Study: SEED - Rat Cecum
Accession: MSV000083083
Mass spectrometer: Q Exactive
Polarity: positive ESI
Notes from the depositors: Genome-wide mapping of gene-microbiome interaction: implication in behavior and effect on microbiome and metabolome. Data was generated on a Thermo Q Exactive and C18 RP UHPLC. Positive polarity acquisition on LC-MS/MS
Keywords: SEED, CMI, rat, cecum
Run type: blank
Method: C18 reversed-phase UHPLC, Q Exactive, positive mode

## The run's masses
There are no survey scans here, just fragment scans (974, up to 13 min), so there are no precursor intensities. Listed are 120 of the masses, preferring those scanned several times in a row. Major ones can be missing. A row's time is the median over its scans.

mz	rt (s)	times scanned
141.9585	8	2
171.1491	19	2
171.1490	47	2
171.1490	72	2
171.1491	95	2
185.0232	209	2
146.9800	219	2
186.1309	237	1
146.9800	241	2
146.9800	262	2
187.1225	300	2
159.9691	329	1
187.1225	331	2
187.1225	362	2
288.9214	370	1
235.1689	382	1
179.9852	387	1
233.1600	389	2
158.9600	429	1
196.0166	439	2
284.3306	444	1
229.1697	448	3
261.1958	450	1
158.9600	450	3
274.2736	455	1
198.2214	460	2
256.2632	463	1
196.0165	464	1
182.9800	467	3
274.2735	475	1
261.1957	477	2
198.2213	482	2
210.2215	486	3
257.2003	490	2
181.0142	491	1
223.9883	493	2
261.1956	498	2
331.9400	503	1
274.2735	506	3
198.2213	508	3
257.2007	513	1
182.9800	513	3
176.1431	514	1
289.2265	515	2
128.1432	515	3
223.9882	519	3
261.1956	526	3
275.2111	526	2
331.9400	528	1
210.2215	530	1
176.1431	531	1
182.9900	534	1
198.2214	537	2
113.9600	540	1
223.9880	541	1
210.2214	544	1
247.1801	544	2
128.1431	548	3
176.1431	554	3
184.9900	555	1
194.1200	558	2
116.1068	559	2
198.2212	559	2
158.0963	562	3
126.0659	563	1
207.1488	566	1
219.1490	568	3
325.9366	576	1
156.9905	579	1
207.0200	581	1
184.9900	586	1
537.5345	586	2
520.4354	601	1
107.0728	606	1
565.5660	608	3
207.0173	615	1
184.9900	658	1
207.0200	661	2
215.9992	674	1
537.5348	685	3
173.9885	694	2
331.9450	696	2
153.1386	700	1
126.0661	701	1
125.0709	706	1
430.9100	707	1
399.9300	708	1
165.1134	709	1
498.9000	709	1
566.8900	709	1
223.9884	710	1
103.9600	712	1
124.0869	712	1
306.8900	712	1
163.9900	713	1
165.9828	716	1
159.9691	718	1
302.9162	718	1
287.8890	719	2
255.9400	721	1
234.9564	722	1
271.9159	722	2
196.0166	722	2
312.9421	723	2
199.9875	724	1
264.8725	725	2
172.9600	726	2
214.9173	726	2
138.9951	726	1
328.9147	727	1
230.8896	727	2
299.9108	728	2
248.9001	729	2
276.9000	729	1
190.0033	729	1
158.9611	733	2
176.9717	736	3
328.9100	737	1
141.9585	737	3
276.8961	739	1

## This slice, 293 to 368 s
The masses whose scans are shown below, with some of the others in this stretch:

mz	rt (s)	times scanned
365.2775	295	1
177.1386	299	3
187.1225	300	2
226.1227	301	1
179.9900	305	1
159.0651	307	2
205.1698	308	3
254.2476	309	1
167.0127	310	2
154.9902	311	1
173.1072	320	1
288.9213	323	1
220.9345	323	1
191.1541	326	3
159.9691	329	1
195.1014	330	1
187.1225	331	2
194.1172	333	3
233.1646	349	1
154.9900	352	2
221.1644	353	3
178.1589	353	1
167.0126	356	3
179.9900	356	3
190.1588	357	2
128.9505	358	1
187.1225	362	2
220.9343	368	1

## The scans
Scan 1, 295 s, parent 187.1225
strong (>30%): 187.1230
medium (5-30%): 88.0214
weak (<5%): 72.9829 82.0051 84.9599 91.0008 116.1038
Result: Ion formula probably C12H15N2+. A better scan would help confirm this.

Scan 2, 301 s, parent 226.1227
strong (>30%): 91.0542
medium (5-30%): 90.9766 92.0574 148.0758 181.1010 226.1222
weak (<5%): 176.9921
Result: Ion formula C15H16NO+; adduct and structure open. Estimated probability 1.00.
Assigned peaks: 91.0542 = C7H7+ | 148.0758 = C9H10NO+ loss of C6H6 | 181.1010 = C14H13+ loss of CH3NO | 226.1222 = C15H16NO+ (precursor)

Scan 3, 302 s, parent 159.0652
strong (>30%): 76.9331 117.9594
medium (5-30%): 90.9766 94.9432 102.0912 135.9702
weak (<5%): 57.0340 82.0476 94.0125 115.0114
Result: Reads as inorganic or metal-containing ion. Estimated probability 0.80.

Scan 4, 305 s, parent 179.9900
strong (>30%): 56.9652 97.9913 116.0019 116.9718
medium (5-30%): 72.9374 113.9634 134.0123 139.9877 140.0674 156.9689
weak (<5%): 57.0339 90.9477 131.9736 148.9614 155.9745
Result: Reads as inorganic or metal-containing ion. Estimated probability 0.80.

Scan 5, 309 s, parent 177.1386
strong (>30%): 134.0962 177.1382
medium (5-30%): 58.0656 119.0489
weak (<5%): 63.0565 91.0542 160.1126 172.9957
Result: Ion C11H17N2+, likely [M+H]+ of C11H16N2; structure open. Estimated probability 0.88.
Chance of each structure for C11H16N2 [M+H]+: 1-(3-Methylphenyl)piperazine, Cc1cccc(N2CCNCC2)c1 (0.20) | 1-(4-methylphenyl)piperazine, Cc1ccc(N2CCNCC2)cc1 (0.05) | Ortho-Methylphenylpiperazine, Cc1ccccc1N1CCNCC1 (0.03) | 1-methyl-3-phenylpiperazine, CN1CCNC(c2ccccc2)C1 (0.03) | other (0.69)
Assigned peaks: 58.0656 = C3H8N+ | 91.0542 = C7H7+ loss of C4H10N2 | 134.0962 = C9H12N+ loss of C2H5N | 160.1126 = C11H14N+ loss of NH3 | 177.1382 = C11H17N2+ (precursor)

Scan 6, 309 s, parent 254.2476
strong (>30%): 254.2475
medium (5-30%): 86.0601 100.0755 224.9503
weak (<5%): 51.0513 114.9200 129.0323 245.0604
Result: Ion formula probably C16H32NO+. Estimated probability 0.85.
Assigned peaks: 86.0601 = C4H8NO+ | 100.0755 = C5H10NO+ | 254.2475 = C16H32NO+ (precursor)

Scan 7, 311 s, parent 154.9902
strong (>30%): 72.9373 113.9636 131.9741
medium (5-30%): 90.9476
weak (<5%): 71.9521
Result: Reads as inorganic or metal-containing ion. Estimated probability 0.80.

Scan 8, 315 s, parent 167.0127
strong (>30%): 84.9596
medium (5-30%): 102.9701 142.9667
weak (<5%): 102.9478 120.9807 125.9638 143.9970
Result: Reads as inorganic or metal-containing ion. Estimated probability 0.80.

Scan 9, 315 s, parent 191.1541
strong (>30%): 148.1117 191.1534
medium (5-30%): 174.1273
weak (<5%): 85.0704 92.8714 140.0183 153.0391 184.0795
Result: Ion C12H19N2+, likely [M+H]+ of C12H18N2; structure open. Estimated probability 0.95.
Chance of each structure for C12H18N2 [M+H]+: 1-(2,3-dimethylphenyl)piperazine, Cc1cccc(N2CCNCC2)c1C (0.16) | 1-(3,4-dimethylphenyl)piperazine, Cc1ccc(N2CCNCC2)cc1C (0.11) | 1-(4-ethylphenyl)piperazine, CCc1ccc(N2CCNCC2)cc1 (0.06) | other (0.67)
Assigned peaks: 148.1117 = C10H14N+ loss of C2H5N | 174.1273 = C12H16N+ loss of NH3 | 191.1534 = C12H19N2+ (precursor)

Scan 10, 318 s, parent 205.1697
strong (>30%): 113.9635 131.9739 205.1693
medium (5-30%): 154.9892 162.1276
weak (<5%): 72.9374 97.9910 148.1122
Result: Ion formula probably C13H21N2+. The call may need more than this one scan. Much of the strong signal is not assigned to this ion.

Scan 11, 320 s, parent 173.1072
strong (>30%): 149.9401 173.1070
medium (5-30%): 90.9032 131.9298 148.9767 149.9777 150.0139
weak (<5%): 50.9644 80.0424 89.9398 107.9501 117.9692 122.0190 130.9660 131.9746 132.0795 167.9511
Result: Reads as inorganic or metal-containing ion. Estimated probability 0.80.

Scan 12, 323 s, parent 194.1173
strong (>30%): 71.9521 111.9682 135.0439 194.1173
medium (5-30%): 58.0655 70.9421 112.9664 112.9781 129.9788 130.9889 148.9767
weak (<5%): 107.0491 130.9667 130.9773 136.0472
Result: Ion C11H16NO2+, likely [M]+ of C11H16NO2; structure open.

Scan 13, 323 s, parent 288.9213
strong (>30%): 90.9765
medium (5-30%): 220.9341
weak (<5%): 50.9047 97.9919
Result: Reads as inorganic or metal-containing ion. Estimated probability 0.65.

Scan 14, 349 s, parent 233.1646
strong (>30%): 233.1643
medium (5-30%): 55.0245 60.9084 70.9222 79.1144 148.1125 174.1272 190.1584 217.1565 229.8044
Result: Ion formula probably C14H21N2O+.

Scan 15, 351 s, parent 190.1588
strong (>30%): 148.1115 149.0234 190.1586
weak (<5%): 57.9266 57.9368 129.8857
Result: Ion C13H20N+, likely [M+H]+ of C13H19N; structure open. Estimated probability 0.71.
Assigned peaks: 148.1115 = C10H14N+ loss of C3H6 | 190.1586 = C13H20N+ (precursor)

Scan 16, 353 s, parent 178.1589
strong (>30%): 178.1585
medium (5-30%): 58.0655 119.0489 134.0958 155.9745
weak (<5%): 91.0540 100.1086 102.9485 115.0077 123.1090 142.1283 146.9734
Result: Ion formula probably C12H20N+.

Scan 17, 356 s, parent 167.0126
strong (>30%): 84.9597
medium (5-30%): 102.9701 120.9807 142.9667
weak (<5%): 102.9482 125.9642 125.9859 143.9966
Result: Reads as inorganic or metal-containing ion. Estimated probability 0.80.

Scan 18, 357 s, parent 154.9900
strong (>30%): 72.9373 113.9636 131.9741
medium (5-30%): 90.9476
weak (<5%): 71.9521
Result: Reads as inorganic or metal-containing ion. Estimated probability 0.80.

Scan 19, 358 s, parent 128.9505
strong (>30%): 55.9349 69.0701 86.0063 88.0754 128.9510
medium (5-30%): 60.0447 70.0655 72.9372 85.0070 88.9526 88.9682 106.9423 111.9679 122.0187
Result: Reads as iron adduct ion (FeC2H3NO2+). A better scan would help confirm this. Estimated probability 0.95.

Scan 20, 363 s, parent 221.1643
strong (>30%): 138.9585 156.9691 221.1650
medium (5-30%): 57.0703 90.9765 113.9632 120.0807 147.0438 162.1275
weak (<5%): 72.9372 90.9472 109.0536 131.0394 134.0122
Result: Reads as inorganic or metal-containing ion. Estimated probability 0.80.

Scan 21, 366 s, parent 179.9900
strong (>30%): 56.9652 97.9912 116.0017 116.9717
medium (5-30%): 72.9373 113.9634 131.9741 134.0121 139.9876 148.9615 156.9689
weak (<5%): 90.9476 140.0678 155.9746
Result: Reads as inorganic or metal-containing ion. Estimated probability 0.80.

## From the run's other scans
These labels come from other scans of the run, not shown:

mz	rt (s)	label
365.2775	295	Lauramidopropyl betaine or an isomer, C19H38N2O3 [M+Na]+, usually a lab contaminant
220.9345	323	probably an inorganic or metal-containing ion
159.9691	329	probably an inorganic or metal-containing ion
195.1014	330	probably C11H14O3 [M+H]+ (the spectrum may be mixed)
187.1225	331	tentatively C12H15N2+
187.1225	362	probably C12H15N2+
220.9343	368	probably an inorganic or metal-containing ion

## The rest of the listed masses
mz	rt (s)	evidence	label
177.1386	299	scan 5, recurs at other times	probably C11H16N2 [M+H]+ (perhaps background, or a peak's tail)
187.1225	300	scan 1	tentatively C12H15N2+
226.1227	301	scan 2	C15H16NO+
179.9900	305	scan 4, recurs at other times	probably an inorganic or metal-containing ion (perhaps background, or a peak's tail)
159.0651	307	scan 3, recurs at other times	probably an inorganic or metal-containing ion (perhaps background, or a peak's tail)
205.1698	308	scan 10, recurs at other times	tentatively C13H21N2+ (the spectrum may be mixed) (perhaps background, or a peak's tail)
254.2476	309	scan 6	tentatively C16H32NO+
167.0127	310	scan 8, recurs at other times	probably an inorganic or metal-containing ion (perhaps background, or a peak's tail)
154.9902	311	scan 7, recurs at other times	probably an inorganic or metal-containing ion (perhaps background, or a peak's tail)
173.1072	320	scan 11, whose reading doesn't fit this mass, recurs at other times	unassigned (perhaps background, or a peak's tail)
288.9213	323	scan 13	probably an inorganic or metal-containing ion
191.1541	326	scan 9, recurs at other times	probably C12H18N2 [M+H]+ (perhaps background, or a peak's tail)
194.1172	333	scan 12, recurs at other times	probably C11H16NO2 [M]+ (perhaps background, or a peak's tail)
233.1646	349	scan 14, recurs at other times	tentatively C14H21N2O+ (perhaps background, or a peak's tail)
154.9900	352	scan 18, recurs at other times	probably an inorganic or metal-containing ion (perhaps background, or a peak's tail)
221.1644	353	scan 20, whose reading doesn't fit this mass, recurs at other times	unassigned (perhaps background, or a peak's tail)
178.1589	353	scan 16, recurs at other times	tentatively C12H20N+ (perhaps background, or a peak's tail)
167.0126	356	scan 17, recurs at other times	probably an inorganic or metal-containing ion (perhaps background, or a peak's tail)
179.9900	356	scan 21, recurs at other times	probably an inorganic or metal-containing ion (perhaps background, or a peak's tail)
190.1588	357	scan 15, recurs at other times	probably C13H19N [M+H]+ (perhaps background, or a peak's tail)
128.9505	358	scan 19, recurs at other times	probably an iron adduct ion (perhaps background, or a peak's tail)